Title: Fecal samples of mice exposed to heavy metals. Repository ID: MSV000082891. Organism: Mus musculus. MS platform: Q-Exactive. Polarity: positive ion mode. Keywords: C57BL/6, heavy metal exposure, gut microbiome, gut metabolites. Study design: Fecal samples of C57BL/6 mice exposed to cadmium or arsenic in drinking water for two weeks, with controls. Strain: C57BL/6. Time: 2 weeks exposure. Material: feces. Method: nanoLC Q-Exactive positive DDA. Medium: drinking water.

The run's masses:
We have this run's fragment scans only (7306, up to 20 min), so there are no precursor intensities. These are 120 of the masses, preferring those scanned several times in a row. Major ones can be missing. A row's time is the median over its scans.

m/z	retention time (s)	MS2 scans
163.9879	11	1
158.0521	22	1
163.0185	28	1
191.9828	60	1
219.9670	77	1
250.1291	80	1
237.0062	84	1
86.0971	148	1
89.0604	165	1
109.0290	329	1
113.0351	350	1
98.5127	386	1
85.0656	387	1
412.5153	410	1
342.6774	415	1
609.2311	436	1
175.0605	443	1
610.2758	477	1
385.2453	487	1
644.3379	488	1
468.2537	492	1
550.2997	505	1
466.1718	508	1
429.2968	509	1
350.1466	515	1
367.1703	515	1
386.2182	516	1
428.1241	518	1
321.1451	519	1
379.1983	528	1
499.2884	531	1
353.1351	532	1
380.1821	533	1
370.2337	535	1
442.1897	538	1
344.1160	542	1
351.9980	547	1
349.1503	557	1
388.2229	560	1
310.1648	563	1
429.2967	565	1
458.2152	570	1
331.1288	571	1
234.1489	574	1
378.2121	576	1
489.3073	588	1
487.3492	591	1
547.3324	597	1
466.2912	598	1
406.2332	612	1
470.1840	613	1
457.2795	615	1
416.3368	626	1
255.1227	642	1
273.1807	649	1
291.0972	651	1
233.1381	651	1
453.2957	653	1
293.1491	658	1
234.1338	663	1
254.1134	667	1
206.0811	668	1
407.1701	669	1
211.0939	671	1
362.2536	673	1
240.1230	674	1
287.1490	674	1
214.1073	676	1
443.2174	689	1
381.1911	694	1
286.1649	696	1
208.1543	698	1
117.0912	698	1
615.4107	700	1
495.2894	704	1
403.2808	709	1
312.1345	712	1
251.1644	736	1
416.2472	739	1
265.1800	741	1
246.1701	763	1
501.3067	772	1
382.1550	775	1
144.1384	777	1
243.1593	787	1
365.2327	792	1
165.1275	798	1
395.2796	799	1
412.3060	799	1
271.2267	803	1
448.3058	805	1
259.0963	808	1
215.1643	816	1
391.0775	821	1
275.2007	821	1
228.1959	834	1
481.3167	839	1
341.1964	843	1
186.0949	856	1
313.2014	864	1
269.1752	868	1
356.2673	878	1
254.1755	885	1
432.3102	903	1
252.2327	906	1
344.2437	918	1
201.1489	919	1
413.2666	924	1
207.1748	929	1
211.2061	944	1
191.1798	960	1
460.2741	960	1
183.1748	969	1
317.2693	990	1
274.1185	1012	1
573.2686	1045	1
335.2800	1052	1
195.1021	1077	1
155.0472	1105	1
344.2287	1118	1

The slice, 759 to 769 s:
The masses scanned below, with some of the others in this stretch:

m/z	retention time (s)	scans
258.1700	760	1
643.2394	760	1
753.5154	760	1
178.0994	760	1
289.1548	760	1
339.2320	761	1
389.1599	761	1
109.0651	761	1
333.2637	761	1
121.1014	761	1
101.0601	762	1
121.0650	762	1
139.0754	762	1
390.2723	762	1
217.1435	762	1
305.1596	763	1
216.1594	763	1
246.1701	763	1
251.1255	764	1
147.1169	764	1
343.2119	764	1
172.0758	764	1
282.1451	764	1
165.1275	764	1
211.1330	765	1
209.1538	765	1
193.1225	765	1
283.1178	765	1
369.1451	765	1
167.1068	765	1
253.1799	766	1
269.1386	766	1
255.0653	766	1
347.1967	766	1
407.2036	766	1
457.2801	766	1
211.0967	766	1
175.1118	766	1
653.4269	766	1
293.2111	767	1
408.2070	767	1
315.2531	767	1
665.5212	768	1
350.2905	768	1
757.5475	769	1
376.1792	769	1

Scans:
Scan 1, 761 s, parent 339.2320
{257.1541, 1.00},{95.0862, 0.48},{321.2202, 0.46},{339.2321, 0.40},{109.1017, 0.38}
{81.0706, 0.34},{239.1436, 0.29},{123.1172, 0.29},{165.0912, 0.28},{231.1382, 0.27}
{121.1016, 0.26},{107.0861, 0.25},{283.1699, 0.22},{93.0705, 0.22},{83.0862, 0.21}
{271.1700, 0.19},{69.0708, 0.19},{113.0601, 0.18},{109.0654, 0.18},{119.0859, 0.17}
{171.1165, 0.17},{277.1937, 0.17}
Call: Composition C23H31O2+; not identified further.
Peak assignments: 69.0708 C5H9+; 81.0706 C6H9+; 83.0862 C6H11+; 93.0705 C7H9+; 95.0862 C7H11+; 107.0861 C8H11+; 109.0654 C7H9O+; 109.1017 C8H13+; 113.0601 C6H9O2+; 119.0859 C9H11+; 121.1016 C9H13+; 123.1172 C9H15+; 165.0912 C10H13O2+; 171.1165 C13H15+; 231.1382 C15H19O2+; 239.1436 C17H19O+; 257.1541 C17H21O2+ (loss of C6H10); 271.1700 C18H23O2+ (loss of C5H8); 283.1699 C19H23O2+ (loss of C4H8); 339.2321 C23H31O2+ (precursor)

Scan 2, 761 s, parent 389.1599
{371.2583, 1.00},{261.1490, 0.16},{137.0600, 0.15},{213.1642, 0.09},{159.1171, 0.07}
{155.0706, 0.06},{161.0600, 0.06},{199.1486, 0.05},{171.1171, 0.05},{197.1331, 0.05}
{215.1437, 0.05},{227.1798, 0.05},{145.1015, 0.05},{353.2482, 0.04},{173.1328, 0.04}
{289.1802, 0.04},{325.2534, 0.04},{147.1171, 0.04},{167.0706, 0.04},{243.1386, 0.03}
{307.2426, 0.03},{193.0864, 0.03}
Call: Tentative composition C21H25O7+. Some main peaks are unassigned, so the spectrum may be mixed.

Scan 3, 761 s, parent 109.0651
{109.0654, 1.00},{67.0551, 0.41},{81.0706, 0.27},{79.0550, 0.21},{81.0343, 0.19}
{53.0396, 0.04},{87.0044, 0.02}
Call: Composition C7H9O+; not identified further.
Peak assignments: 53.0396 C4H5+ (loss of C3H4O); 67.0551 C5H7+ (loss of C2H2O); 79.0550 C6H7+ (loss of CH2O); 81.0343 C5H5O+ (loss of C2H4); 81.0706 C6H9+ (loss of CO); 109.0654 C7H9O+ (precursor)

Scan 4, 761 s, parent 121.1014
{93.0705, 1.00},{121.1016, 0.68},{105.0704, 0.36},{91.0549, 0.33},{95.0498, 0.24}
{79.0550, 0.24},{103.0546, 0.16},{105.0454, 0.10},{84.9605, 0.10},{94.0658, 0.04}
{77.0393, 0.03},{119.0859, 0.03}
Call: Composition C9H13+; not identified further.
Peak assignments: 79.0550 C6H7+ (loss of C3H6); 91.0549 C7H7+ (loss of C2H6); 93.0705 C7H9+ (loss of C2H4); 105.0704 C8H9+ (loss of CH4); 121.1016 C9H13+ (precursor)
Chance of each structure for C9H14O [M+H-H2O]+: 2-methylocta-3,5,7-trien-2-ol, C=CC=CC=CC(C)(C)O (13%); nona-3,5,7-trien-2-ol, CC=CC=CC=CC(C)O (9%); 2,6-dimethylhept-5-en-3-yn-2-ol, CC(C)=CC#CC(C)(C)O (4%); not listed (74%)

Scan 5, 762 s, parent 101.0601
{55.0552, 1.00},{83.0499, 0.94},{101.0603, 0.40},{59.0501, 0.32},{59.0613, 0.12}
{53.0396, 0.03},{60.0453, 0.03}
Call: Composition C5H9O2+; not identified further.
Peak assignments: 55.0552 C4H7+ (loss of CH2O2); 59.0501 C3H7O+ (loss of C2H2O); 83.0499 C5H7O+ (loss of H2O); 101.0603 C5H9O2+ (precursor)

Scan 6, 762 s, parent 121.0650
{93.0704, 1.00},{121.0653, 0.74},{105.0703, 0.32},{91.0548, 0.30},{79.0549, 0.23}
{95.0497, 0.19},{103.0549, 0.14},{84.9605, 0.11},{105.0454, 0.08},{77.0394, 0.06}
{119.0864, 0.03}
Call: Composition C8H9O+; not identified further.
Peak assignments: 77.0394 C6H5+ (loss of C2H4O); 79.0549 C6H7+ (loss of C2H2O); 91.0548 C7H7+ (loss of CH2O); 93.0704 C7H9+ (loss of CO); 95.0497 C6H7O+ (loss of C2H2); 103.0549 C8H7+ (loss of H2O); 121.0653 C8H9O+ (precursor)

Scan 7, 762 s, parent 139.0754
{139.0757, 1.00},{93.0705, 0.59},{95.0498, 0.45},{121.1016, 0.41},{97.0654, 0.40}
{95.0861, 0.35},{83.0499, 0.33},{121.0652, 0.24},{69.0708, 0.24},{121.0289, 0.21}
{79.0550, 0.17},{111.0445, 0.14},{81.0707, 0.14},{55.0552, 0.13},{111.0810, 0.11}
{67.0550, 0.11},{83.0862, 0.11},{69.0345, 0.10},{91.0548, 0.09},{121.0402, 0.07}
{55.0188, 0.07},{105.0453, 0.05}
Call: Ion C8H11O2+, likely [M+H]+ of C8H10O2; structure open.
Peak assignments: 55.0188 C3H3O+ (loss of C5H8O); 55.0552 C4H7+ (loss of C4H4O2); 67.0550 C5H7+ (loss of C3H4O2); 69.0345 C4H5O+ (loss of C4H6O); 69.0708 C5H9+ (loss of C3H2O2); 79.0550 C6H7+ (loss of C2H4O2); 81.0707 C6H9+ (loss of C2H2O2); 83.0499 C5H7O+ (loss of C3H4O); 83.0862 C6H11+ (loss of C2O2); 91.0548 C7H7+ (loss of CH4O2); 93.0705 C7H9+ (loss of CH2O2); 95.0498 C6H7O+ (loss of C2H4O); 95.0861 C7H11+ (loss of CO2); 97.0654 C6H9O+ (loss of C2H2O); 111.0445 C6H7O2+ (loss of C2H4); 111.0810 C7H11O+ (loss of CO); 121.0652 C8H9O+ (loss of H2O); 139.0757 C8H11O2+ (precursor)

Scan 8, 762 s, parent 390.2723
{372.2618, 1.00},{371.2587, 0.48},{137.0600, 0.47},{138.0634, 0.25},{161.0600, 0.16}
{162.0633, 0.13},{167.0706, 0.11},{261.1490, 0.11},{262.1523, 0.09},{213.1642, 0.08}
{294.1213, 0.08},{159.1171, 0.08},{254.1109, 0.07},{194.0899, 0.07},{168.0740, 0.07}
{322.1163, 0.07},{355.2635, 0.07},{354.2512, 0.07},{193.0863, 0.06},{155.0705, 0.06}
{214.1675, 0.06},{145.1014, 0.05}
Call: Composition C24H37O4+; not identified further. The selected precursor is its M+1 isotope peak.

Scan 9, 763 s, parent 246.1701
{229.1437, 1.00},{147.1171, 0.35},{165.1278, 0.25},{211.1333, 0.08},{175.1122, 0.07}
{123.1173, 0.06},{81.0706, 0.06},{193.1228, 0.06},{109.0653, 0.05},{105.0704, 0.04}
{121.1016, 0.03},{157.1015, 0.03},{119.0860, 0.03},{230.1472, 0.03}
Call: Composition C12H24NO4+; not identified further. Class: Fatty Acyls.
Peak assignments: 81.0706 C6H9+; 105.0704 C8H9+; 109.0653 C7H9O+; 123.1173 C9H15+; 147.1171 C11H15+; 165.1278 C11H17O+; 175.1122 C12H15O+; 193.1228 C12H17O2+ (loss of 2 H2O + NH3); 211.1333 C12H19O3+ (loss of H2O + NH3); 229.1437 C12H21O4+ (loss of NH3)

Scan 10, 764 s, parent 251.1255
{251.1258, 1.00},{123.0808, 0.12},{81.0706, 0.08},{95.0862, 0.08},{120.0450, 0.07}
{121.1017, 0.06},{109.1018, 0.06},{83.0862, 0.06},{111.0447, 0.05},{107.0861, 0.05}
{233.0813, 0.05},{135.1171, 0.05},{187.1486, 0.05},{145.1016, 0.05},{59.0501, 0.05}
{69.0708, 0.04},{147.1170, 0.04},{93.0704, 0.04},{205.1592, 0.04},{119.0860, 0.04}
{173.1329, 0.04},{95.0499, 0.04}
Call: Tentative composition C12H20NaO4+.
Peak assignments: 59.0501 C3H7O+; 69.0708 C5H9+; 81.0706 C6H9+; 83.0862 C6H11+; 93.0704 C7H9+; 95.0499 C6H7O+; 95.0862 C7H11+; 107.0861 C8H11+; 109.1018 C8H13+; 111.0447 C6H7O2+; 119.0860 C9H11+; 121.1017 C9H13+; 123.0808 C8H11O+; 135.1171 C10H15+; 145.1016 C11H13+; 147.1170 C11H15+; 251.1258 C12H20NaO4+ (precursor)

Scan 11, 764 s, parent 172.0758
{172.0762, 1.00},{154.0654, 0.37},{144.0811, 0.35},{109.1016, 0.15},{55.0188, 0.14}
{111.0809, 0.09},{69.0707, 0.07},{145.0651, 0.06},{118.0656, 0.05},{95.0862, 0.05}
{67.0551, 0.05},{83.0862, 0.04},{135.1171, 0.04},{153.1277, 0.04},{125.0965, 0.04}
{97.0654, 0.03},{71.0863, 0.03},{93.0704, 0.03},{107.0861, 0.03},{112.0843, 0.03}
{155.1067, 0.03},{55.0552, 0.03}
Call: Ion C11H10NO+, likely [M+H]+ of C11H9NO; structure open.
Peak assignments: 55.0188 C3H3O+; 67.0551 C5H7+; 118.0656 C8H8N+ (loss of C3H2O); 144.0811 C10H10N+ (loss of CO); 145.0651 C10H9O+ (loss of HCN); 154.0654 C11H8N+ (loss of H2O); 172.0762 C11H10NO+ (precursor)

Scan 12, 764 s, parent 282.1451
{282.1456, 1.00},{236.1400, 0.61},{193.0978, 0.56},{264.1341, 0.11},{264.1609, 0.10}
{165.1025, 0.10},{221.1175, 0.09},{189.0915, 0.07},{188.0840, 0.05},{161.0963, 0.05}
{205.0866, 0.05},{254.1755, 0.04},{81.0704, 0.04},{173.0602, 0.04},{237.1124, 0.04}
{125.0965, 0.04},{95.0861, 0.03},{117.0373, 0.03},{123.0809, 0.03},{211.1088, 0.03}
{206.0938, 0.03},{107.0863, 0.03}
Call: Ion C13H20N3O4+, likely [M+H]+ of C13H19N3O4; structure open.
Peak assignments: 81.0704 C6H9+; 95.0861 C7H11+; 107.0863 C8H11+; 123.0809 C8H11O+; 125.0965 C8H13O+; 161.0963 C11H13O+; 165.1025 C9H13N2O+; 173.0602 C11H9O2+; 189.0915 C12H13O2+ (loss of CH7N3O2); 193.0978 C10H13N2O2+ (loss of C3H7NO2); 205.0866 C12H13O3+ (loss of CH7N3O); 206.0938 C10H12N3O2+ (loss of C3H8O2); 211.1088 C10H15N2O3+ (loss of C3H5NO); 236.1400 C12H18N3O2+ (loss of CH2O2); 264.1341 C13H18N3O3+ (loss of H2O); 282.1456 C13H20N3O4+ (precursor)

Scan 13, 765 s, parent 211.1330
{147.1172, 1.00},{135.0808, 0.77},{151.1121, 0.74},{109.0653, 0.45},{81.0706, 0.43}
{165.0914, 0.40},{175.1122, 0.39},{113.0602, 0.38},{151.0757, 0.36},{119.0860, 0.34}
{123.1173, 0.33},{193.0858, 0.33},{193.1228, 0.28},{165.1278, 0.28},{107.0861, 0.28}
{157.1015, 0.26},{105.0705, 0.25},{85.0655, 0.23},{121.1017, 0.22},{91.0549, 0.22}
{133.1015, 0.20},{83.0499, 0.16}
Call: Ion C12H19O3+, likely [M+H]+ of C12H18O3; structure open.
Peak assignments: 81.0706 C6H9+; 83.0499 C5H7O+; 85.0655 C5H9O+; 91.0549 C7H7+; 105.0705 C8H9+; 107.0861 C8H11+; 109.0653 C7H9O+; 113.0602 C6H9O2+ (loss of C6H10O); 119.0860 C9H11+ (loss of C3H8O3); 121.1017 C9H13+ (loss of C3H6O3); 123.1173 C9H15+ (loss of C3H4O3); 133.1015 C10H13+ (loss of C2H6O3); 135.0808 C9H11O+ (loss of C3H8O2); 147.1172 C11H15+ (loss of CH2O2 + H2O); 151.0757 C9H11O2+ (loss of C3H8O); 151.1121 C10H15O+ (loss of C2H4O2); 157.1015 C12H13+ (loss of 3 H2O); 165.0914 C10H13O2+ (loss of C2H6O); 165.1278 C11H17O+ (loss of CH2O2); 175.1122 C12H15O+ (loss of 2 H2O); 193.1228 C12H17O2+ (loss of H2O)

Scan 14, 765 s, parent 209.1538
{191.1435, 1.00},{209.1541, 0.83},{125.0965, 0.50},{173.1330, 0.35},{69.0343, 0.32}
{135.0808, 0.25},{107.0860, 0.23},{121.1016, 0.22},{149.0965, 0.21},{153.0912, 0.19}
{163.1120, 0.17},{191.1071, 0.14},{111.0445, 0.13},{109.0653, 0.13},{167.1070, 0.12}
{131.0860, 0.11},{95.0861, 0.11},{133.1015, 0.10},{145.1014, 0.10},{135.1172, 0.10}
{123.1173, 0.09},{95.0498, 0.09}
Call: Composition C13H21O2+; not identified further.
Peak assignments: 69.0343 C4H5O+; 95.0498 C6H7O+; 95.0861 C7H11+; 107.0860 C8H11+; 109.0653 C7H9O+; 111.0445 C6H7O2+ (loss of C7H14); 121.1016 C9H13+ (loss of C4H8O2); 123.1173 C9H15+ (loss of C4H6O2); 125.0965 C8H13O+ (loss of C5H8O); 131.0860 C10H11+; 133.1015 C10H13+ (loss of C3H8O2); 135.0808 C9H11O+ (loss of C4H10O); 135.1172 C10H15+ (loss of C3H6O2); 145.1014 C11H13+; 149.0965 C10H13O+ (loss of C3H8O); 153.0912 C9H13O2+ (loss of C4H8); 163.1120 C11H15O+ (loss of C2H6O); 167.1070 C10H15O2+ (loss of C3H6); 173.1330 C13H17+ (loss of 2 H2O); 191.1435 C13H19O+ (loss of H2O); 209.1541 C13H21O2+ (precursor)

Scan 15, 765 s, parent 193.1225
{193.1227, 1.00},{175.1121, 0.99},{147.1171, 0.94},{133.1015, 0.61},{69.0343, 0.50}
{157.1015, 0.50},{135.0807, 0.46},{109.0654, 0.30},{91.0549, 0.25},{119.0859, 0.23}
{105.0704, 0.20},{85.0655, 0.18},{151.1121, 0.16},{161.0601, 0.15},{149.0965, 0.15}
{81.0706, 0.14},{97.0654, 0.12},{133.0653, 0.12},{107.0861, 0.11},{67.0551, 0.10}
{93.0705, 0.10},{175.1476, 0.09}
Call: Composition C12H17O2+; not identified further.
Peak assignments: 67.0551 C5H7+; 69.0343 C4H5O+; 81.0706 C6H9+; 85.0655 C5H9O+; 91.0549 C7H7+; 93.0705 C7H9+; 97.0654 C6H9O+ (loss of C6H8O); 105.0704 C8H9+ (loss of C4H8O2); 107.0861 C8H11+ (loss of C4H6O2); 109.0654 C7H9O+ (loss of C5H8O); 119.0859 C9H11+ (loss of C3H6O2); 133.0653 C9H9O+ (loss of C3H8O); 133.1015 C10H13+ (loss of C2H4O2); 135.0807 C9H11O+ (loss of C3H6O); 147.1171 C11H15+ (loss of CH2O2); 149.0965 C10H13O+ (loss of C2H4O); 151.1121 C10H15O+ (loss of C2H2O); 157.1015 C12H13+ (loss of 2 H2O); 175.1121 C12H15O+ (loss of H2O); 193.1227 C12H17O2+ (precursor)

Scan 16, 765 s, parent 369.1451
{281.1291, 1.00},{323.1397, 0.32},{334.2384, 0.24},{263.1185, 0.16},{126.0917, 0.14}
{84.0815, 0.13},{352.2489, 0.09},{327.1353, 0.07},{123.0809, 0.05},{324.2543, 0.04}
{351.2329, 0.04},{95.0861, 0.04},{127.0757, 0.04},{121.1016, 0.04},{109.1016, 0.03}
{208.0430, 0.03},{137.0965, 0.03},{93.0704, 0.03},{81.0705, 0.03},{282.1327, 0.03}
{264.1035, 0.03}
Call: Ion C20H21N2O5+, likely [M+H]+ of C20H20N2O5; structure open.
Peak assignments: 84.0815 C5H10N+; 123.0809 C8H11O+; 126.0917 C7H12NO+; 263.1185 C17H15N2O+; 281.1291 C17H17N2O2+ (loss of C3H4O3); 323.1397 C19H19N2O3+ (loss of CH2O2); 327.1353 C18H19N2O4+ (loss of C2H2O)

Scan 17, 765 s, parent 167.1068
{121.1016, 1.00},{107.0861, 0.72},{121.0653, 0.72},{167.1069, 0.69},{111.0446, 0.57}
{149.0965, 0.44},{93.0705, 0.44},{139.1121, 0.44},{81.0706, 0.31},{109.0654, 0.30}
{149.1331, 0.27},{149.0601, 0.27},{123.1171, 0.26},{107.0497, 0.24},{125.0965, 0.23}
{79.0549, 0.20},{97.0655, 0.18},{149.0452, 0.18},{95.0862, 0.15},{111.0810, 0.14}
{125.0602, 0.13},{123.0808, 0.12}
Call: Composition C10H15O2+; not identified further.
Peak assignments: 79.0549 C6H7+ (loss of C4H8O2); 81.0706 C6H9+ (loss of C4H6O2); 93.0705 C7H9+ (loss of C3H6O2); 95.0862 C7H11+ (loss of C3H4O2); 97.0655 C6H9O+ (loss of C4H6O); 107.0497 C7H7O+ (loss of C3H8O); 107.0861 C8H11+ (loss of C2H4O2); 109.0654 C7H9O+ (loss of C3H6O); 111.0446 C6H7O2+ (loss of C4H8); 111.0810 C7H11O+ (loss of C3H4O); 121.0653 C8H9O+ (loss of C2H6O); 121.1016 C9H13+ (loss of CH2O2); 123.0808 C8H11O+ (loss of C2H4O); 123.1171 C9H15+ (loss of CO2); 125.0602 C7H9O2+ (loss of C3H6); 125.0965 C8H13O+ (loss of C2H2O); 139.1121 C9H15O+ (loss of CO); 149.0965 C10H13O+ (loss of H2O); 167.1069 C10H15O2+ (precursor)

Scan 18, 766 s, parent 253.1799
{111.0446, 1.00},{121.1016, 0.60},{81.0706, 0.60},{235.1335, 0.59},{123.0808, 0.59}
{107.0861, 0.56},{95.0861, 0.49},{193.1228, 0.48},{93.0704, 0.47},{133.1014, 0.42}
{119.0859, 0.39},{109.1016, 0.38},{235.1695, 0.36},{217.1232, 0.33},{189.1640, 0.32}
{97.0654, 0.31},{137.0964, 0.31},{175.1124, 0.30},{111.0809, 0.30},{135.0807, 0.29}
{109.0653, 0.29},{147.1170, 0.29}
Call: Ion C15H25O3+, likely [M+H]+ of C15H24O3; structure open.
Peak assignments: 81.0706 C6H9+; 93.0704 C7H9+; 95.0861 C7H11+; 97.0654 C6H9O+; 107.0861 C8H11+; 109.0653 C7H9O+; 109.1016 C8H13+; 111.0446 C6H7O2+; 111.0809 C7H11O+; 119.0859 C9H11+; 121.1016 C9H13+; 123.0808 C8H11O+; 133.1014 C10H13+; 135.0807 C9H11O+; 137.0964 C9H13O+; 147.1170 C11H15+; 175.1124 C12H15O+; 189.1640 C14H21+ (loss of CH2O2 + H2O); 193.1228 C12H17O2+ (loss of C3H8O); 235.1695 C15H23O2+ (loss of H2O)
Chance of each structure for C15H24O3 [M+H]+: 1-oxacyclohexadec-13-ene-2,16-dione, O=C1CC=CCCCCCCCCCCC(=O)O1 (4%); 9-(3,5-dimethylfuran-2-yl)-nonanoic acid, Cc1cc(C)c(CCCCCCCCC(=O)O)o1 (4%); not listed (92%)

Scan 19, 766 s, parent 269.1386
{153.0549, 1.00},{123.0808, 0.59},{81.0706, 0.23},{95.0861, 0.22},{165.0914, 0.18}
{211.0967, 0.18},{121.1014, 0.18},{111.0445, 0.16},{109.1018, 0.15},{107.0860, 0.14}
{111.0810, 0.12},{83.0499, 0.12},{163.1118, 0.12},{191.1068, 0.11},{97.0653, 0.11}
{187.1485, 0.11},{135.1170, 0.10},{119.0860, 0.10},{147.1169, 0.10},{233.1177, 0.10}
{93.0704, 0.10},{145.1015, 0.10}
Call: Ion C14H21O5+, likely [M+H]+ of C14H20O5; structure open.
Peak assignments: 81.0706 C6H9+; 83.0499 C5H7O+; 93.0704 C7H9+; 95.0861 C7H11+; 97.0653 C6H9O+; 107.0860 C8H11+; 109.1018 C8H13+; 111.0445 C6H7O2+; 111.0810 C7H11O+; 119.0860 C9H11+; 121.1014 C9H13+; 123.0808 C8H11O+; 135.1170 C10H15+; 145.1015 C11H13+; 147.1169 C11H15+; 153.0549 C8H9O3+; 163.1118 C11H15O+; 165.0914 C10H13O2+; 191.1068 C12H15O2+ (loss of C2H6O3); 211.0967 C11H15O4+ (loss of C3H6O); 233.1177 C14H17O3+ (loss of 2 H2O)

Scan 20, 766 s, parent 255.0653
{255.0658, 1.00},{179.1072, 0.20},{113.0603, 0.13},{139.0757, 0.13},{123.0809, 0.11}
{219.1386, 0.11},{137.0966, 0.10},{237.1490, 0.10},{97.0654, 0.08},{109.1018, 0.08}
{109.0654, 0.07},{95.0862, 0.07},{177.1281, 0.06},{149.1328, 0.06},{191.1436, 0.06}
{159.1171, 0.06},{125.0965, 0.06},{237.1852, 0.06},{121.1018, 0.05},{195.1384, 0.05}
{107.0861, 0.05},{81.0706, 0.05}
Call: By mass alone: 97.0654 C6H9O+, 95.0862 C7H11+, 81.0706 C6H9+.

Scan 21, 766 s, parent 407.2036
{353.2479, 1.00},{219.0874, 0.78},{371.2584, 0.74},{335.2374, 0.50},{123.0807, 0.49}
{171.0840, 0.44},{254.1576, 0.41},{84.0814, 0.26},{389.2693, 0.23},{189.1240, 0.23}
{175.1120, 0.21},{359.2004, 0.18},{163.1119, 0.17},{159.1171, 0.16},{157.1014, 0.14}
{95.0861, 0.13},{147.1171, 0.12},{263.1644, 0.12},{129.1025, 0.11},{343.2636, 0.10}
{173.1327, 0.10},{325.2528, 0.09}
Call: Mass differences fit CH4S to 359.2004. By mass alone: 173.1327 C13H17+, 159.1171 C12H15+, 157.1014 C12H13+, 147.1171 C11H15+, 95.0861 C7H11+, 84.0814 C5H10N+.

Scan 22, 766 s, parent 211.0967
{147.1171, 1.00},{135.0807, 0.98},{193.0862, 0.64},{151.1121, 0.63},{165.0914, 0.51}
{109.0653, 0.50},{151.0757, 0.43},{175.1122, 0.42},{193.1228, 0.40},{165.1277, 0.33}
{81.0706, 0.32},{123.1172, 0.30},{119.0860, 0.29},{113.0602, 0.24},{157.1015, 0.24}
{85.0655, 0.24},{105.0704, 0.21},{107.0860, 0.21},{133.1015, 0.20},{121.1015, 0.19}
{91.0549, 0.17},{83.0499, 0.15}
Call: Composition C11H15O4+; not identified further.
Peak assignments: 81.0706 C6H9+; 83.0499 C5H7O+; 85.0655 C5H9O+; 91.0549 C7H7+; 105.0704 C8H9+; 107.0860 C8H11+; 109.0653 C7H9O+; 113.0602 C6H9O2+ (loss of C5H6O2); 119.0860 C9H11+ (loss of C2H4O4); 121.1015 C9H13+ (loss of C2H2O4); 123.1172 C9H15+ (loss of C2O4); 133.1015 C10H13+ (loss of CH2O4); 135.0807 C9H11O+ (loss of C2H4O3); 151.0757 C9H11O2+ (loss of C2H4O2); 165.0914 C10H13O2+ (loss of CH2O2); 193.0862 C11H13O3+ (loss of H2O)

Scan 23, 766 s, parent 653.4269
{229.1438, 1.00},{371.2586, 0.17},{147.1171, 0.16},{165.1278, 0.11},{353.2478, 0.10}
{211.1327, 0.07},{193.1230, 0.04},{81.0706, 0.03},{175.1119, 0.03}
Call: Tentative composition C36H61O10+. This ion alone may not settle the call.
Peak assignments: 147.1171 C11H15+; 165.1278 C11H17O+; 211.1327 C12H19O3+; 229.1438 C12H21O4+; 353.2478 C24H33O2+; 371.2586 C24H35O3+

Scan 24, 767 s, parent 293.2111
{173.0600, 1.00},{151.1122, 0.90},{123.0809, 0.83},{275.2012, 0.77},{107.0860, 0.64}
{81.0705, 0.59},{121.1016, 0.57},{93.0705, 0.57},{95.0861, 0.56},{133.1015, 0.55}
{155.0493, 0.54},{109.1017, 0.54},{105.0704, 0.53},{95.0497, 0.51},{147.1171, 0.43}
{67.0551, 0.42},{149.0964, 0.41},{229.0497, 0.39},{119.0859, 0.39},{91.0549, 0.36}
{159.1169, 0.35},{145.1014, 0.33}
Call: Composition C18H29O3+; not identified further. Class: Fatty Acyls.
Peak assignments: 67.0551 C5H7+; 81.0705 C6H9+; 91.0549 C7H7+; 93.0705 C7H9+; 95.0497 C6H7O+; 95.0861 C7H11+; 105.0704 C8H9+; 107.0860 C8H11+; 109.1017 C8H13+; 119.0859 C9H11+; 121.1016 C9H13+; 123.0809 C8H11O+; 133.1015 C10H13+; 145.1014 C11H13+; 147.1171 C11H15+; 149.0964 C10H13O+; 151.1122 C10H15O+; 159.1169 C12H15+; 275.2012 C18H27O2+ (loss of H2O)

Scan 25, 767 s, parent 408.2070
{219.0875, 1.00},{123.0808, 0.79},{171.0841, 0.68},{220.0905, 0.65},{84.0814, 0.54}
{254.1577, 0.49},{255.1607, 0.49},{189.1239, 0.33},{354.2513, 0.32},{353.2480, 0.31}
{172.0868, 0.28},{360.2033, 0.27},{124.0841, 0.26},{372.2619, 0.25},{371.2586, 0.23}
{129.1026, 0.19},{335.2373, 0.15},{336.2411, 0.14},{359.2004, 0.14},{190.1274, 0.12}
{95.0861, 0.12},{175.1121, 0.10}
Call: Mass differences fit CH4S to 360.2033. By mass alone: 95.0861 C7H11+, 84.0814 C5H10N+.

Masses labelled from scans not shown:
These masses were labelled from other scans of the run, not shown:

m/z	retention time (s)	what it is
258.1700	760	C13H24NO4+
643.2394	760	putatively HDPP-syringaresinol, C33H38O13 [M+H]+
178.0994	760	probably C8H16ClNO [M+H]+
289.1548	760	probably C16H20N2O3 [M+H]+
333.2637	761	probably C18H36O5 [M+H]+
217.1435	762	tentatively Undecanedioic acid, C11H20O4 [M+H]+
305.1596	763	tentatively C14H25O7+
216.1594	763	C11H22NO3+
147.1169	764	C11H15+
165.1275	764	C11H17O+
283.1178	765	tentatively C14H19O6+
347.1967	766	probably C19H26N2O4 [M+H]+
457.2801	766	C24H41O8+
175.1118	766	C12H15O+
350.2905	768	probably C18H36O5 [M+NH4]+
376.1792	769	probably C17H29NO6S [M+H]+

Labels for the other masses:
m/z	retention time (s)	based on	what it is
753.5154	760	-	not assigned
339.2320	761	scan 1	C23H31O2+
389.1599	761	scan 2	tentatively C21H25O7+ (the spectrum may be mixed)
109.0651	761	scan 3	C7H9O+
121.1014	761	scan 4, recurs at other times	C9H13+ (perhaps background, or a peak's tail)
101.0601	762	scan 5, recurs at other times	C5H9O2+ (perhaps background, or a peak's tail)
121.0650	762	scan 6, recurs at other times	C8H9O+ (perhaps background, or a peak's tail)
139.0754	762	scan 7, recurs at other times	probably C8H10O2 [M+H]+ (perhaps background, or a peak's tail)
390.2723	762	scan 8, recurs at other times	perhaps an isotope peak of C24H37O4+ (perhaps background, or a peak's tail)
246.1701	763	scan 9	C12H24NO4+
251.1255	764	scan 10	tentatively C12H20NaO4+
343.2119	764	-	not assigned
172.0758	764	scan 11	probably C11H9NO [M+H]+
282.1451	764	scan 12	probably C13H19N3O4 [M+H]+
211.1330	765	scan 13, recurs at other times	probably C12H18O3 [M+H]+ (perhaps background, or a peak's tail)
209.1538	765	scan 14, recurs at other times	C13H21O2+ (perhaps background, or a peak's tail)
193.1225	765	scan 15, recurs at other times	C12H17O2+ (perhaps background, or a peak's tail)
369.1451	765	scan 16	probably C20H20N2O5 [M+H]+
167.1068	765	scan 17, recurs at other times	C10H15O2+ (perhaps background, or a peak's tail)
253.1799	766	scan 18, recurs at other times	probably C15H24O3 [M+H]+ (perhaps background, or a peak's tail)
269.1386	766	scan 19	probably C14H20O5 [M+H]+
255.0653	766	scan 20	not assigned
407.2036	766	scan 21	not assigned
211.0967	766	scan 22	C11H15O4+
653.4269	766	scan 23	tentatively C36H61O10+
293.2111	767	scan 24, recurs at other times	C18H29O3+ (perhaps background, or a peak's tail)
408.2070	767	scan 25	not assigned
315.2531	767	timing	probably [M+H-H2O]+ of the molecule that gives 350.2905 (C18H36O5)
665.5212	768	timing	probably [2M+H]+ of the molecule that gives 350.2905 (C18H36O5)
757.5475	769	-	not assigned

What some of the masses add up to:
- At 768 s, 3 masses probably come from one molecule, C18H36O5: 350.2905 [M+NH4]+, 315.2531 [M+H-H2O]+ and 665.5212 [2M+H]+.